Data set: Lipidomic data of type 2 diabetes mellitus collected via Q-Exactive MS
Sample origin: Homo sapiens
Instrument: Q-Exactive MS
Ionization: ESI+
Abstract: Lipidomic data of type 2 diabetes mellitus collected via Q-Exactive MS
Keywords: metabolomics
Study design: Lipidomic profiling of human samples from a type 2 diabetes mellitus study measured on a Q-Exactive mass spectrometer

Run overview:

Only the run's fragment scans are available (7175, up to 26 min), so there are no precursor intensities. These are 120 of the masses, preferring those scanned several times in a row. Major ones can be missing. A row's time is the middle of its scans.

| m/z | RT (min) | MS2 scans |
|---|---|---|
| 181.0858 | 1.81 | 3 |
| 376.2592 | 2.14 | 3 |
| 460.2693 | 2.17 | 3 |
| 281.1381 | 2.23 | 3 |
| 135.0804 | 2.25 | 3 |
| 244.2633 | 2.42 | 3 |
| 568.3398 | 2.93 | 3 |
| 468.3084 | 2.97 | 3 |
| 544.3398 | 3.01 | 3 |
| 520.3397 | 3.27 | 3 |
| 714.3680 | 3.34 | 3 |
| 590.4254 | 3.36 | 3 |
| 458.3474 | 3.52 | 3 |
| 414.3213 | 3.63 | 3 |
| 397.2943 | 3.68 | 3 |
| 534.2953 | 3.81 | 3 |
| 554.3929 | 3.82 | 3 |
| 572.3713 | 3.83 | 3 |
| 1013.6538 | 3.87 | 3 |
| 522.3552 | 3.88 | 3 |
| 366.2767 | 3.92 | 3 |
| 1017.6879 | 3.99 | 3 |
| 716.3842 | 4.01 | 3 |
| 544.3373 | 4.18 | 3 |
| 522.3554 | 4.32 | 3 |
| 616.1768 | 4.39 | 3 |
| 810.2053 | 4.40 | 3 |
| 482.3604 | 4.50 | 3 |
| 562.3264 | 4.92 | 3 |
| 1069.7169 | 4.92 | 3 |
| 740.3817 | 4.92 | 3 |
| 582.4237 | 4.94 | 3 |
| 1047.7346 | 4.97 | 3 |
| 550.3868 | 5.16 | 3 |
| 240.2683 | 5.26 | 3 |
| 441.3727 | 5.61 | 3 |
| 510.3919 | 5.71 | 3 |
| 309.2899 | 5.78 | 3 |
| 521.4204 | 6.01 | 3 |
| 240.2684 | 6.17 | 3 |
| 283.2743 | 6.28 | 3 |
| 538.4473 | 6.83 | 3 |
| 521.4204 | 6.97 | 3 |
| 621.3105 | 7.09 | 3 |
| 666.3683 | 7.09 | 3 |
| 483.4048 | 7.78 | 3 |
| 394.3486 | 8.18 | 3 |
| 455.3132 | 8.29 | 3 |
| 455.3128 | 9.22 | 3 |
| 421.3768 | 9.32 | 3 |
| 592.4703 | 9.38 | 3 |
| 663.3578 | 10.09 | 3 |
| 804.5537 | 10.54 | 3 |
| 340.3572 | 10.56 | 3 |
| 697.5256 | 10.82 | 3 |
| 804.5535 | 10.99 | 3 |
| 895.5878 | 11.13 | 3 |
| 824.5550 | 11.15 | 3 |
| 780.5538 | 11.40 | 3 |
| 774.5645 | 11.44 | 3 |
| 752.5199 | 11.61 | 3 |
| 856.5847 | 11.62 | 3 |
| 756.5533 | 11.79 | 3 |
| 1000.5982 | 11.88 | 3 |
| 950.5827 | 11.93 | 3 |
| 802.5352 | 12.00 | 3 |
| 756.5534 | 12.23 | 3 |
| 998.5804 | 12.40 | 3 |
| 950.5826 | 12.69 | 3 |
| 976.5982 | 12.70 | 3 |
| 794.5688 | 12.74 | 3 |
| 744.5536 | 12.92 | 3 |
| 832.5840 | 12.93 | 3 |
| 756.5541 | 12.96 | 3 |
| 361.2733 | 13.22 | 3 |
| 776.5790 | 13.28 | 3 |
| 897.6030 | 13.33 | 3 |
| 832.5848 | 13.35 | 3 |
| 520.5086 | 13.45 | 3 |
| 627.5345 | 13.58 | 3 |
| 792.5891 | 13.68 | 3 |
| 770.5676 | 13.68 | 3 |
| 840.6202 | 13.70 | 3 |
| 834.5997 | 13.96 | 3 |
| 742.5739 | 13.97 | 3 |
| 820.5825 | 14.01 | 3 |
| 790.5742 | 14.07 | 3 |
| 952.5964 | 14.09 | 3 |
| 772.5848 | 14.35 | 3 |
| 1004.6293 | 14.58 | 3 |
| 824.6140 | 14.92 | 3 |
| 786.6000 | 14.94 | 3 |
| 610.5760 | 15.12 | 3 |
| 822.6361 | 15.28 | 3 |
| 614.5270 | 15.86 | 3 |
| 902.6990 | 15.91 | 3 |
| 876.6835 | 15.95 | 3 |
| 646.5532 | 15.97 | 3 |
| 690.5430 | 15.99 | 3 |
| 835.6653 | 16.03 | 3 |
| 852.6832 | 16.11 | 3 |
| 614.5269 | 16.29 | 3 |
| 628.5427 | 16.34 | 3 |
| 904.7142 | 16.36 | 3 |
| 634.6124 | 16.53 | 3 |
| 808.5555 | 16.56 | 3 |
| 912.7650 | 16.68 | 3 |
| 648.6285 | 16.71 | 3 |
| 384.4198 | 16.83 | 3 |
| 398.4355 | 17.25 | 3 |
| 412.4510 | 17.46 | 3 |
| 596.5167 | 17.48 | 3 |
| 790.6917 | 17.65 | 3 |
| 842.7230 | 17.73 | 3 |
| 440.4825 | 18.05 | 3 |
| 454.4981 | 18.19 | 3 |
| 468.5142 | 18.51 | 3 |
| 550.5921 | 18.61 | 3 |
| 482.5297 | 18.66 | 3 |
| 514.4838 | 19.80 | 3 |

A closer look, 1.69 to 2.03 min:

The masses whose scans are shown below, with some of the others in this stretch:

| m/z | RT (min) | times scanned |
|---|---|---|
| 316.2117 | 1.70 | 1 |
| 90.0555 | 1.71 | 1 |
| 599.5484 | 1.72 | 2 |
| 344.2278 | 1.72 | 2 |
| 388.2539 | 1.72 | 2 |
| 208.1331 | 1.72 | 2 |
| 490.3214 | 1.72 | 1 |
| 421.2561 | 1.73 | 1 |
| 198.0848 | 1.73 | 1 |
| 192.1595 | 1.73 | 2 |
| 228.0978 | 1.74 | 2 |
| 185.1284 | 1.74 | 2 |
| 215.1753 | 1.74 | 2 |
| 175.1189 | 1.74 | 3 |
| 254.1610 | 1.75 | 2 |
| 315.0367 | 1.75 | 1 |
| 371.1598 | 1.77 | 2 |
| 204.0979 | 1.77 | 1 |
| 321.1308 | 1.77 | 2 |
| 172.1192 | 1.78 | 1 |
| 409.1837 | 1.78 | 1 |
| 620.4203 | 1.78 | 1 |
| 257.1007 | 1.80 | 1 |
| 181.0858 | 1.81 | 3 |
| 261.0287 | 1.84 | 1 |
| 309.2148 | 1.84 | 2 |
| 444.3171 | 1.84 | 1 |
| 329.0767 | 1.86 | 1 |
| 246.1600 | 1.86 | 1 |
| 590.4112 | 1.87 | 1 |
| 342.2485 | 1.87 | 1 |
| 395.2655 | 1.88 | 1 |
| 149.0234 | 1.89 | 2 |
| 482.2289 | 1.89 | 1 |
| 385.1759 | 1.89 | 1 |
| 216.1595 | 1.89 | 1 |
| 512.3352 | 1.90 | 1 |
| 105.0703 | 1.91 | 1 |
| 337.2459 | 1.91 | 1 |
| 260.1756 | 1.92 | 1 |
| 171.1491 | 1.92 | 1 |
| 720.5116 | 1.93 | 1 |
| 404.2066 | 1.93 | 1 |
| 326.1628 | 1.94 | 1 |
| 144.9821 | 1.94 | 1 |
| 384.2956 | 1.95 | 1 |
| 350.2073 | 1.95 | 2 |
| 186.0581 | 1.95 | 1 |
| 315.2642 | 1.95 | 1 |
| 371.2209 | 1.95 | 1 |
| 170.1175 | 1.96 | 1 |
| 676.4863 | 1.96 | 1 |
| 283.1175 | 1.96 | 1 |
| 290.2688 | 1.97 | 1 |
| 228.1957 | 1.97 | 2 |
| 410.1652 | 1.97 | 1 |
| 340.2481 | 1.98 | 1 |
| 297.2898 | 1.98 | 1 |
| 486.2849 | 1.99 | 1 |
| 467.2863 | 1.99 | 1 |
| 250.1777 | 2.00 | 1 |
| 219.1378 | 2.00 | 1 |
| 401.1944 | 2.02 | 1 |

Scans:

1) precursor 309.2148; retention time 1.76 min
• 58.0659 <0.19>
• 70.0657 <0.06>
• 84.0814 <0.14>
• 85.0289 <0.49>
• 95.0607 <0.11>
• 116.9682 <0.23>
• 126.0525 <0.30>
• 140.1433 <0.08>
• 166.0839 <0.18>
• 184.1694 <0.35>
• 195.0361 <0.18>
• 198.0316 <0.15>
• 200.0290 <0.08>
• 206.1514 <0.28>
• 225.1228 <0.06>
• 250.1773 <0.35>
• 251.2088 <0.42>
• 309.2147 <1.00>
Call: [M+Na]+ of C15H30N2O3; best candidate, uncertain: carboxymethyl-dimethyl-[3-(octanoylamino)propyl]azanium, CCCCCCCC(=O)NCCC[N+](C)(C)CC(=O)[O-]. Confidence 0.66.
Annotated peaks:
58.0659 = C3H8N+
70.0657 = C4H8N+
84.0814 = C5H10N+
85.0289 = C4H5O2+
95.0607 = C5H7N2+
126.0525 = C4H9NNaO2+
140.1433 = C9H18N+
166.0839 = C7H13NNaO2+
184.1694 = C11H22NO+
206.1514 = C11H21NNaO+
309.2147 = precursor
Chance of each structure for C15H30N2O3 [M+Na]+:
carboxymethyl-dimethyl-[3-(octanoylamino)propyl]azanium, CCCCCCCC(=O)NCCC[N+](C)(C)CC(=O)[O-], p=0.66
other, p=0.34

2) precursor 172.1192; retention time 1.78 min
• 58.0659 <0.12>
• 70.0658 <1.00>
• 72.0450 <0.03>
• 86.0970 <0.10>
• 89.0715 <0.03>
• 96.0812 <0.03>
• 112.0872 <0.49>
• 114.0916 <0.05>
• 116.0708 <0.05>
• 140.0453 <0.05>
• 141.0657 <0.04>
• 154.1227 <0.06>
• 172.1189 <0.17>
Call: Likely formula C6H13N5O ([M+H]+, ion C6H14N5O+). Confidence 0.84.
Annotated peaks:
58.0659 = C3H8N+
70.0658 = C4H8N+
112.0872 = C5H10N3+ (loss of CH4N2O)
172.1189 = precursor

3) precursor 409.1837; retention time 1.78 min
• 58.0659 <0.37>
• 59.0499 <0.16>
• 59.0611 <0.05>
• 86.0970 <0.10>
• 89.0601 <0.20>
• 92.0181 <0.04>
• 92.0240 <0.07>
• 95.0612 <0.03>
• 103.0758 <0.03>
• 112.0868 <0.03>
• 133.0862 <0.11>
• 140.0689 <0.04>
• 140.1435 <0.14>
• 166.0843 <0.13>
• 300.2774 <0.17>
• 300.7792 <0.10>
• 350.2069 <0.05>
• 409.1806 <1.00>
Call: Small ions: 140.1435 C9H18N+, 133.0862 C6H13O3+, 112.0868 C5H10N3+, 103.0758 C5H11O2+, 95.0612 C5H7N2+, 89.0601 C4H9O2+, 86.0970 C5H12N+, 59.0611 C2H7N2+, 59.0499 C3H7O+. Formula: undetermined. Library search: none.

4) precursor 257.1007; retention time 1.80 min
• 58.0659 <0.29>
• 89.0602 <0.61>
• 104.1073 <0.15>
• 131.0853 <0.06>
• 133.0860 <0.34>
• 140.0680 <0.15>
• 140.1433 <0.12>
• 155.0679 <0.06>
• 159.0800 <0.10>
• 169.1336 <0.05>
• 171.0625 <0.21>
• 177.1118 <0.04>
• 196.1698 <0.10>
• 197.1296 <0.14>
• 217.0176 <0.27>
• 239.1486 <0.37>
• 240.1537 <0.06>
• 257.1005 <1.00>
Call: Small ions: 133.0860 C6H13O3+, 104.1073 C5H14NO+, 89.0602 C4H9O2+. Formula: undetermined. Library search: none.

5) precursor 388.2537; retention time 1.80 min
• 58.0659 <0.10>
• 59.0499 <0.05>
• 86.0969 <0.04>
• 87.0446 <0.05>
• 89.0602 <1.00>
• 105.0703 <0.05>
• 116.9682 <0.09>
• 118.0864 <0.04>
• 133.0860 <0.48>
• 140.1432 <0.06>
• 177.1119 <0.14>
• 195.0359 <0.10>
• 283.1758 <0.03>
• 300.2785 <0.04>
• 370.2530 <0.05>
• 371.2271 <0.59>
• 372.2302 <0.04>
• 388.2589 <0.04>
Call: [M+NH4]+ of C16H34O9, probably Octaethylene glycol, OCCOCCOCCOCCOCCOCCOCCOCCO. Confidence 0.89. Class: Organooxygen compounds.
Annotated peaks:
59.0499 = C3H7O+
87.0446 = C4H7O2+
89.0602 = C4H9O2+ (piece *CCOCCO)
105.0703 = C8H9+
133.0860 = C6H13O3+ (piece *CCOCCOCCO)
177.1119 = C8H17O4+ (piece *CCOCCOCCOCCO)
388.2589 = precursor
Chance of each structure for C16H34O9 [M+NH4]+:
Octaethylene glycol, OCCOCCOCCOCCOCCOCCOCCOCCO, p=0.89
other, p=0.11

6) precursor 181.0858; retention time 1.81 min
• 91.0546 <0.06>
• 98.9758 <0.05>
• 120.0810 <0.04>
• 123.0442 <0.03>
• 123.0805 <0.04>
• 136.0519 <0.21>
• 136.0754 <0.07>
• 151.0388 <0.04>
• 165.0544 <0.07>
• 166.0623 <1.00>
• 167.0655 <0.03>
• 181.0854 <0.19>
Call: Composition C10H13O3+; not identified further. Confidence 1.00.
Annotated peaks:
91.0546 = C7H7+ (loss of C3H6O3)
123.0805 = C8H11O+ (loss of C2H2O2)
136.0519 = C8H8O2+•
151.0388 = C8H7O3+ (loss of C2H6)
165.0544 = C9H9O3+ (loss of CH4)
166.0623 = C9H10O3+•
181.0854 = precursor
Chance of each structure for C10H14O4 [M+H-H2O]+:
(2,3,4-trimethoxyphenyl)methanol, COc1ccc(CO)c(OC)c1OC, p=0.41
(2,3,6-trimethoxyphenyl)methanol, COc1ccc(OC)c(OC)c1CO, p=0.21
other, p=0.38

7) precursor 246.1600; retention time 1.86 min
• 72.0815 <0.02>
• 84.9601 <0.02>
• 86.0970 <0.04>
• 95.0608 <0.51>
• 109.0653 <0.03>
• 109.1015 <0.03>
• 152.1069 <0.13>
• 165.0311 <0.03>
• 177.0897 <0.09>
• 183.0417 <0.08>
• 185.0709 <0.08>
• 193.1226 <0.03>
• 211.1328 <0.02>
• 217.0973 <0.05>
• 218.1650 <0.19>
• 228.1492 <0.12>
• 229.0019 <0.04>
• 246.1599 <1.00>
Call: Likely formula C14H19N3O ([M+H]+, ion C14H20N3O+). Confidence 0.77.
Annotated peaks:
72.0815 = C4H10N+
86.0970 = C5H12N+
95.0608 = C5H7N2+
109.0653 = C7H9O+
109.1015 = C8H13+
152.1069 = C9H14NO+ (loss of C5H6N2)
177.0897 = C9H11N3O+•
218.1650 = C13H20N3+ (loss of CO)
246.1599 = precursor

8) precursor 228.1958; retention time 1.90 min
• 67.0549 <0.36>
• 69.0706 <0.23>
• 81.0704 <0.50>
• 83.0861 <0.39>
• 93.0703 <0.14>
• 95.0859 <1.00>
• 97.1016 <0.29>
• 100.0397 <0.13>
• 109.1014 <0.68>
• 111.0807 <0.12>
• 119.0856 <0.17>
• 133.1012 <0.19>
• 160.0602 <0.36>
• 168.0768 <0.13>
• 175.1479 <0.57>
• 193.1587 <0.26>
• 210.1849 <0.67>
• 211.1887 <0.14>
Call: Composition C13H26NO2+; not identified further. Confidence 1.00. Class: Fatty Acyls.
Annotated peaks:
67.0549 = C5H7+
69.0706 = C5H9+
81.0704 = C6H9+
83.0861 = C6H11+
93.0703 = C7H9+
95.0859 = C7H11+
97.1016 = C7H13+
100.0397 = C4H6NO2+
109.1014 = C8H13+
111.0807 = C7H11O+
119.0856 = C9H11+
133.1012 = C10H13+
175.1479 = C13H19+ (loss of 2 H2O + NH3)
193.1587 = C13H21O+ (loss of H2O + NH3)
210.1849 = C13H24NO+ (loss of H2O)

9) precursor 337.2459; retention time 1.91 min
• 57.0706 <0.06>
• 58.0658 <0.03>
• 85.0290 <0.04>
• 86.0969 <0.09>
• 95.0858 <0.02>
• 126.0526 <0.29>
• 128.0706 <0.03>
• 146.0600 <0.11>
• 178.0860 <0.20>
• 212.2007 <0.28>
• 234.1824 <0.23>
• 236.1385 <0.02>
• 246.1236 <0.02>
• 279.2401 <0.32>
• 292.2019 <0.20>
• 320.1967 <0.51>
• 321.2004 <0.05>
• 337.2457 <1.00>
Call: Composition C17H34N2NaO3+; not identified further. Another ion of the same compound would help confirm this.

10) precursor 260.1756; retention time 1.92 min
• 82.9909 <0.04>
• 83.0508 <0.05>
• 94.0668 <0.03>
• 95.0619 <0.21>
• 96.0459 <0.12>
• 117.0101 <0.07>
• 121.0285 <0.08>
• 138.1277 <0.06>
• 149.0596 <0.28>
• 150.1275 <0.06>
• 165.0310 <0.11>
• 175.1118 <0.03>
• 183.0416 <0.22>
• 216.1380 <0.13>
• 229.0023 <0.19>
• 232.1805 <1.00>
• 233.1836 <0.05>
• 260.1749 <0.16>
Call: Ion formula probably C15H22N3O+. Confidence 0.53.
Annotated peaks:
138.1277 = C9H16N+
149.0596 = C7H7N3O+•
150.1275 = C10H16N+
216.1380 = C14H18NO+ (loss of CH4N2)
232.1805 = C14H22N3+ (loss of CO)
260.1749 = precursor

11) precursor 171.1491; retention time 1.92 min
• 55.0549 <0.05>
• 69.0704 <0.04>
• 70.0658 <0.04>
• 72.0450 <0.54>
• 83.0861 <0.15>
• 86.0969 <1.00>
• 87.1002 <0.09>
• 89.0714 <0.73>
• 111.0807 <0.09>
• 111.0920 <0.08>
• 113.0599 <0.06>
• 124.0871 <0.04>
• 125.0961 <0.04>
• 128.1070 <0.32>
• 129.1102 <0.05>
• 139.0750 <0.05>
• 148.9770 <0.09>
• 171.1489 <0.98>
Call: Likely formula C9H18N2O ([M+H]+, ion C9H19N2O+). Confidence 0.90.
Annotated peaks:
55.0549 = C4H7+
72.0450 = C3H6NO+ (loss of C6H13N)
83.0861 = C6H11+ (loss of C3H8N2O)
86.0969 = C5H12N+ (loss of C4H7NO)
89.0714 = C3H9N2O+ (loss of C6H10)
111.0807 = C7H11O+ (loss of C2H8N2)
111.0920 = C6H11N2+ (loss of C3H8O)
128.1070 = C7H14NO+ (loss of C2H5N)
171.1489 = precursor

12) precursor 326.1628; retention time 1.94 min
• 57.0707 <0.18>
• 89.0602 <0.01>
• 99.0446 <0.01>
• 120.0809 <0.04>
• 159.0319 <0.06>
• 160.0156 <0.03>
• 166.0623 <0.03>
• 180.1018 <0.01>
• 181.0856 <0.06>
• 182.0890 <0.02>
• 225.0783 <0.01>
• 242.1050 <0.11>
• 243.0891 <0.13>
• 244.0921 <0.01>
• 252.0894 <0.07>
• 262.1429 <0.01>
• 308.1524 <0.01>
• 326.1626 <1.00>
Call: Likely formula C17H19N5O2 ([M+H]+, ion C17H20N5O2+). Confidence 0.71.
Annotated peaks:
57.0707 = C4H9+
99.0446 = C5H7O2+
120.0809 = C8H10N+
159.0319 = C9H5NO2+•
166.0623 = C7H8N3O2+
180.1018 = C10H14NO2+
181.0856 = C8H11N3O2+•
225.0783 = C12H9N4O+
242.1050 = C12H12N5O+ (loss of C5H8O)
243.0891 = C12H11N4O2+ (loss of C5H9N)
252.0894 = C13H10N5O+ (loss of C4H10O)
308.1524 = C17H18N5O+ (loss of H2O)
326.1626 = precursor

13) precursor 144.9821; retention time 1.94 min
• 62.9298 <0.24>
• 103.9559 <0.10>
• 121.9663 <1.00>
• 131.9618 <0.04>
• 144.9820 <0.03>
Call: Likely inorganic or metal-containing ion. Confidence 0.80.

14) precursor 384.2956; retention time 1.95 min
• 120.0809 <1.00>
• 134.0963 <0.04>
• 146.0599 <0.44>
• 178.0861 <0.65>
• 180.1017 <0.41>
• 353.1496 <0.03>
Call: Ion formula probably C18H42NO7+. Confidence 0.83. Class: Organooxygen compounds. This scan alone may not settle the call.
Annotated peaks:
180.1017 = C10H14NO2+

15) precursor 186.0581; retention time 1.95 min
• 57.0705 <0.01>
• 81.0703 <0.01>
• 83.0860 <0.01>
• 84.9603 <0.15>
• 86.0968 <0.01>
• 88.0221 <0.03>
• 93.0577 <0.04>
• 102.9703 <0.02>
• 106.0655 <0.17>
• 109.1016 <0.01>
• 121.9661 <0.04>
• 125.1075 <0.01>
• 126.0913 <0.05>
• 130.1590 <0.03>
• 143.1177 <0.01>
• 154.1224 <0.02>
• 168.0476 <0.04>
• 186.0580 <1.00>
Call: Ion formula probably C8H12NO2S+. Confidence 0.62.
Annotated peaks:
81.0703 = C6H9+
88.0221 = C3H6NS+ (loss of C5H6O2)
93.0577 = C6H7N+•
106.0655 = C7H8N+ (loss of CH4O2S)
126.0913 = C7H12NO+ (loss of COS)
168.0476 = C8H10NOS+ (loss of H2O)
186.0580 = precursor

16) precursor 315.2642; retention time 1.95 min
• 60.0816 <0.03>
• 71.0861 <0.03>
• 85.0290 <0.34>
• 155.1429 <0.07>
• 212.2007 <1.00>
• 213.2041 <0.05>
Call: [M+H]+ of C17H34N2O3; best candidate, uncertain: 2-[3-(decanoylamino)propyl-dimethylazaniumyl]acetate, CCCCCCCCCC(=O)NCCC[N+](C)(C)CC(=O)[O-]. Confidence 0.64. Class: Carboxylic acids and derivatives.
Annotated peaks:
85.0290 = C4H5O2+
155.1429 = C10H19O+
212.2007 = C13H26NO+
Chance of each structure for C17H34N2O3 [M+H]+:
2-[3-(decanoylamino)propyl-dimethylazaniumyl]acetate, CCCCCCCCCC(=O)NCCC[N+](C)(C)CC(=O)[O-], p=0.64
other, p=0.36

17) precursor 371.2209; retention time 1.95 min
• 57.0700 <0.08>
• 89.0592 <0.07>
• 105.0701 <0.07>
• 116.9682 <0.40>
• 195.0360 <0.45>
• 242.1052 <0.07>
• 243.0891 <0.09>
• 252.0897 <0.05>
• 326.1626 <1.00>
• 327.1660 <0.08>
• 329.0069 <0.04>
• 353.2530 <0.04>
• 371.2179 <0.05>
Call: Small ions: 105.0701 C8H9+, 57.0700 C4H9+. Formula: undetermined. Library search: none.

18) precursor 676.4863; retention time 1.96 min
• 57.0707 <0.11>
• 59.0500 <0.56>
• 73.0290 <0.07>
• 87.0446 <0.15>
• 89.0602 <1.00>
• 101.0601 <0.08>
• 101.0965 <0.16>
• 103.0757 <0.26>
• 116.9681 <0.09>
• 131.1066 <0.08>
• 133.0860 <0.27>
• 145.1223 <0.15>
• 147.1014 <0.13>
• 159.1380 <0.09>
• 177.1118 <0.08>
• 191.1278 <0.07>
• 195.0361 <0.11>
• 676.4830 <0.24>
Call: Likely formula C32H66O13 ([M+NH4]+, ion C32H70NO13+). Confidence 0.74.
Annotated peaks:
57.0707 = C4H9+
59.0500 = C3H7O+
73.0290 = C3H5O2+
87.0446 = C4H7O2+
89.0602 = C4H9O2+
101.0601 = C5H9O2+
101.0965 = C6H13O+
103.0757 = C5H11O2+
131.1066 = C7H15O2+
133.0860 = C6H13O3+
145.1223 = C8H17O2+
147.1014 = C7H15O3+
159.1380 = C9H19O2+
177.1118 = C8H17O4+
191.1278 = C9H19O4+
676.4830 = precursor

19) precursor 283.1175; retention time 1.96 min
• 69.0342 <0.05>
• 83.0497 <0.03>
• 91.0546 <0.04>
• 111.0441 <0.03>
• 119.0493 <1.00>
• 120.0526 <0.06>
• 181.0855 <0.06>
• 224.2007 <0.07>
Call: Ion formula probably C14H19O6+. The call may need more than this one scan. Confidence 0.67.
Annotated peaks:
69.0342 = C4H5O+
119.0493 = C8H7O+
181.0855 = C10H13O3+

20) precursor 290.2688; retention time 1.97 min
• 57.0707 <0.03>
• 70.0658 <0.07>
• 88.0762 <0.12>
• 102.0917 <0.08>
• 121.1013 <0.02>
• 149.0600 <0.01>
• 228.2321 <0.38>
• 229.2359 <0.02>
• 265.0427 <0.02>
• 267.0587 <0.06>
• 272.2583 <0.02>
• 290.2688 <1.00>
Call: Likely 2-[decyl-[2-(2-hydroxyethoxy)ethyl]amino]ethanol, CCCCCCCCCCN(CCO)CCOCCO or a close isomer (C16H35NO3, [M+H]+). Confidence 0.71.
Annotated peaks:
57.0707 = C4H9+
70.0658 = C4H8N+
88.0762 = C4H10NO+
102.0917 = C5H12NO+
121.1013 = C9H13+
228.2321 = C14H30NO+ (loss of C2H6O2)
272.2583 = C16H34NO2+ (loss of H2O)
290.2688 = precursor

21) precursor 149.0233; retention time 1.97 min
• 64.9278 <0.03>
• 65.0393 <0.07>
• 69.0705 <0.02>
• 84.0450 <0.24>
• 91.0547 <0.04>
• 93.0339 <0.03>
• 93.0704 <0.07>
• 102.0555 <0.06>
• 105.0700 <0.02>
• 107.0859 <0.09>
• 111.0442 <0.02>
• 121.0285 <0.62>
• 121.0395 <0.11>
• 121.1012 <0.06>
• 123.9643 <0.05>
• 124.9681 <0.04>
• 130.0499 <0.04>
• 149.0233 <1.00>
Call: Composition C8H5O3+; not identified further. Confidence 0.99.
Annotated peaks:
65.0393 = C5H5+ (loss of C3O3)
93.0339 = C6H5O+ (loss of C2O2)
121.0285 = C7H5O2+ (loss of CO)
149.0233 = precursor

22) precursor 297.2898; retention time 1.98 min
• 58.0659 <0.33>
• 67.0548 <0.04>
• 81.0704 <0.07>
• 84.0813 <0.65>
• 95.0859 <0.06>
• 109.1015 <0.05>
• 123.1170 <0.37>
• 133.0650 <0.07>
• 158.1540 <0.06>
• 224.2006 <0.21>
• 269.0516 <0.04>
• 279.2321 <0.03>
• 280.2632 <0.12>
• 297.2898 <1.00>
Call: [M+H]+ of C18H36N2O; best candidate, uncertain: N-(2,2,6,6-tetramethylpiperidin-4-yl)nonanamide, CCCCCCCCC(=O)NC1CC(C)(C)NC(C)(C)C1. Confidence 0.64. Class: Fatty Acyls.
Annotated peaks:
58.0659 = C3H8N+
67.0548 = C5H7+
81.0704 = C6H9+
84.0813 = C5H10N+
95.0859 = C7H11+
109.1015 = C8H13+
123.1170 = C9H15+
158.1540 = C9H20NO+
224.2006 = C14H26NO+ (loss of C4H11N)
297.2898 = precursor
Chance of each structure for C18H36N2O [M+H]+:
N-(2,2,6,6-tetramethylpiperidin-4-yl)nonanamide, CCCCCCCCC(=O)NC1CC(C)(C)NC(C)(C)C1, p=0.64
CC1(C)CC(OC2CC(C)(C)NC(C)(C)C2)CC(C)(C)N1, p=0.04
other, p=0.32

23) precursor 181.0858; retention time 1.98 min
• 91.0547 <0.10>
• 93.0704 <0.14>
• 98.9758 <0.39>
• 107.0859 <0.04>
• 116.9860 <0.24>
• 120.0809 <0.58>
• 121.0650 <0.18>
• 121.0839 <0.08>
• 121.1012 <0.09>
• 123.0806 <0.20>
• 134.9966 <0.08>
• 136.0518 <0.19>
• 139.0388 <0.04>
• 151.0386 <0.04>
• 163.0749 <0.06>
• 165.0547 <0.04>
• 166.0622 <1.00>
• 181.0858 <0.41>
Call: Losses from the precursor: C2H4O2 to 121.0650. Small ions: 123.0806 C8H11O+, 121.1012 C9H13+, 121.0650 C8H9O+, 120.0809 C8H10N+, 93.0704 C7H9+, 91.0547 C7H7+. Formula: undetermined. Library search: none.

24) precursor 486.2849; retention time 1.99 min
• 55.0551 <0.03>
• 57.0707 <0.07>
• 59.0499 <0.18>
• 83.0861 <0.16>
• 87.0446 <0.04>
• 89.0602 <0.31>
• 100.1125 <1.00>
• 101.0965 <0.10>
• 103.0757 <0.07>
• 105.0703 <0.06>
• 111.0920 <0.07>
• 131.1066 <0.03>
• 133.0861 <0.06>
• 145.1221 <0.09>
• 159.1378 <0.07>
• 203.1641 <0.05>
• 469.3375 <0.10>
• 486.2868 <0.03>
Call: Ion formula probably C28H40NO6+. The call may need more than this one scan. Confidence 0.61.
Annotated peaks:
57.0707 = C4H9+
59.0499 = C3H7O+
83.0861 = C6H11+
100.1125 = C6H14N+
101.0965 = C6H13O+
103.0757 = C5H11O2+
105.0703 = C8H9+
145.1221 = C8H17O2+
159.1378 = C9H19O2+
203.1641 = C11H23O3+
486.2868 = precursor

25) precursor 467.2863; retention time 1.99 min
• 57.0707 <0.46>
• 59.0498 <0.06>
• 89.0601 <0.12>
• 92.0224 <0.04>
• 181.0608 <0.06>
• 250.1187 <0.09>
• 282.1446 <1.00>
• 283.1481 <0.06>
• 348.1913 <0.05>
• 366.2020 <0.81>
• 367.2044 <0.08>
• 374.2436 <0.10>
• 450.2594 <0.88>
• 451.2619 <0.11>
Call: Small ions: 89.0601 C4H9O2+, 59.0498 C3H7O+. Formula: undetermined. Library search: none.

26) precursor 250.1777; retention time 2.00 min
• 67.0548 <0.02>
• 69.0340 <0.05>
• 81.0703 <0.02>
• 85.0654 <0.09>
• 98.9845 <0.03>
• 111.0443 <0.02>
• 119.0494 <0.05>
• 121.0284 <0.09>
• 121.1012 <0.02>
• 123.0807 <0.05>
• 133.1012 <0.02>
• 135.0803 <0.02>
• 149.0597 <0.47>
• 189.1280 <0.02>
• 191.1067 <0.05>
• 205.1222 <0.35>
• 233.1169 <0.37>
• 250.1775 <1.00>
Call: Composition C13H25NNaO2+; not identified further. Another ion of the same compound would help confirm this. Much of the strong signal is not assigned to this ion.

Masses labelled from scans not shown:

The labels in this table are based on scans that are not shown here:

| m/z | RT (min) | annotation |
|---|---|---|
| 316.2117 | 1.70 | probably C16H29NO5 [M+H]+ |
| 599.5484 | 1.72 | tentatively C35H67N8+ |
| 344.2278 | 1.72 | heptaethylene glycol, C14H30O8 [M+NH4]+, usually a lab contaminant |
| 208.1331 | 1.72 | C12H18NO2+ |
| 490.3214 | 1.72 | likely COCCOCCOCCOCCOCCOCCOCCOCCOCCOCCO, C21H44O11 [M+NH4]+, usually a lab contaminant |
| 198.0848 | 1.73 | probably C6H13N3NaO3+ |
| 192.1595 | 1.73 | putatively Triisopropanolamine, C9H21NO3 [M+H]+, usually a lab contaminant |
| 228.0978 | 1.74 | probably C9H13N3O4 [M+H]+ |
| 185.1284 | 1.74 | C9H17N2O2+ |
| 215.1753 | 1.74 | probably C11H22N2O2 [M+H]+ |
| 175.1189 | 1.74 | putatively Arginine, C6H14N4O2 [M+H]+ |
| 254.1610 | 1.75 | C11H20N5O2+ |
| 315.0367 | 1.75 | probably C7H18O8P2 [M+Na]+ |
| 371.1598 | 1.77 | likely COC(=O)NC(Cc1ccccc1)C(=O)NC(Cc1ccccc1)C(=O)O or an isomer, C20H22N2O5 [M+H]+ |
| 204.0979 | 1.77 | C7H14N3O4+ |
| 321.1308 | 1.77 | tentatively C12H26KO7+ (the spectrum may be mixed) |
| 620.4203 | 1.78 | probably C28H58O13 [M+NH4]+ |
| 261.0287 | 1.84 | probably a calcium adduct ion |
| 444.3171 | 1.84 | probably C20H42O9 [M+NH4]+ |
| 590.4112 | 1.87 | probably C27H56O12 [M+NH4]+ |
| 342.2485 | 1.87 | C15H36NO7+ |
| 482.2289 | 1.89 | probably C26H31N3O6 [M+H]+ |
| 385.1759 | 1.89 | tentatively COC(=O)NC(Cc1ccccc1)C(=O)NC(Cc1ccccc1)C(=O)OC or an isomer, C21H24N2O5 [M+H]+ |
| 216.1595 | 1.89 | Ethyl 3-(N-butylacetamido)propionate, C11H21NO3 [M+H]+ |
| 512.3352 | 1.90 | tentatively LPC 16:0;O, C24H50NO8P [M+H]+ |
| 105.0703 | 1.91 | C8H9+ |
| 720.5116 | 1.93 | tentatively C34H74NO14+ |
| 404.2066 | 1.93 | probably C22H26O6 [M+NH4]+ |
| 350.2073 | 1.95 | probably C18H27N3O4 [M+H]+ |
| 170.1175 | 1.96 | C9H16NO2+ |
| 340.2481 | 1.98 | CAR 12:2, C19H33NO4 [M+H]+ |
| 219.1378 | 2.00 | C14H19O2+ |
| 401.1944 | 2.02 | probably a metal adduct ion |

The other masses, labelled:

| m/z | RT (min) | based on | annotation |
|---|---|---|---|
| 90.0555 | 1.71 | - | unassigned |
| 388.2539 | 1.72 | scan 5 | likely Octaethylene glycol, C16H34O9 [M+NH4]+, usually a lab contaminant |
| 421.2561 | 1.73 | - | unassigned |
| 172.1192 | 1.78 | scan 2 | probably C6H13N5O [M+H]+ |
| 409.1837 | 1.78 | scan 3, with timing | probably [M+K]+ of the molecule that gives 388.2539 (likely Octaethylene glycol), usually a lab contaminant |
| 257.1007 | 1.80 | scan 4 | unassigned |
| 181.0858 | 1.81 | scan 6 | C10H13O3+ |
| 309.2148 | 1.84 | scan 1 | tentatively carboxymethyl-dimethyl-[3-(octanoylamino)propyl]azanium, C15H30N2O3 [M+Na]+, usually a lab contaminant |
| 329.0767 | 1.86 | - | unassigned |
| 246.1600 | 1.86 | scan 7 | probably C14H19N3O [M+H]+ |
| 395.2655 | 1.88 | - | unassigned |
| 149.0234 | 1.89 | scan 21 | C8H5O3+ |
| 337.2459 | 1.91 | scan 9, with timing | probably [M+Na]+ of the molecule that gives 315.2642 (C17H34N2O3), usually a lab contaminant |
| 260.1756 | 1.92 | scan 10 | tentatively C15H22N3O+ |
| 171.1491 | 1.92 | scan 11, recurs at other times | probably C9H18N2O [M+H]+ (perhaps background, or a peak's tail) |
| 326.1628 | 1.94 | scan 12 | probably C17H19N5O2 [M+H]+ |
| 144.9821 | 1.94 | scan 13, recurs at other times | probably an inorganic or metal-containing ion (perhaps background, or a peak's tail) |
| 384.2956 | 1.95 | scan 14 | tentatively C18H42NO7+ |
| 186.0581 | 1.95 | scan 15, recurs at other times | tentatively C8H12NO2S+ (perhaps background, or a peak's tail) |
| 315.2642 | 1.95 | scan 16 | tentatively 2-[3-(decanoylamino)propyl-dimethylazaniumyl]acetate, C17H34N2O3 [M+H]+, usually a lab contaminant |
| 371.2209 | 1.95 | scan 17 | unassigned |
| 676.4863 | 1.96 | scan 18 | probably C32H66O13 [M+NH4]+ |
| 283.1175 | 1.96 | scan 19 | tentatively C14H19O6+ |
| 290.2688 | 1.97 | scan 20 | likely 2-[decyl-[2-(2-hydroxyethoxy)ethyl]amino]ethanol or an isomer, C16H35NO3 [M+H]+, usually a lab contaminant |
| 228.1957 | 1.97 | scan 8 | C13H26NO2+ |
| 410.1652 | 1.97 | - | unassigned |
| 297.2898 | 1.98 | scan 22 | tentatively N-(2,2,6,6-tetramethylpiperidin-4-yl)nonanamide, C18H36N2O [M+H]+, usually a lab contaminant |
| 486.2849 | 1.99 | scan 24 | tentatively C28H40NO6+ |
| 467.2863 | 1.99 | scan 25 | unassigned |
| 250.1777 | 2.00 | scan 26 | probably C13H25NNaO2+ (the spectrum may be mixed) |

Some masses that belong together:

- At 1.72 min, 2 masses probably come from one molecule, likely Octaethylene glycol (C16H34O9), usually a lab contaminant: 388.2539 [M+NH4]+ and 409.1837 [M+K]+.
- At 1.95 min, 2 masses probably come from one molecule, tentatively 2-[3-(decanoylamino)propyl-dimethylazaniumyl]acetate (C17H34N2O3), usually a lab contaminant: 315.2642 [M+H]+ and 337.2459 [M+Na]+.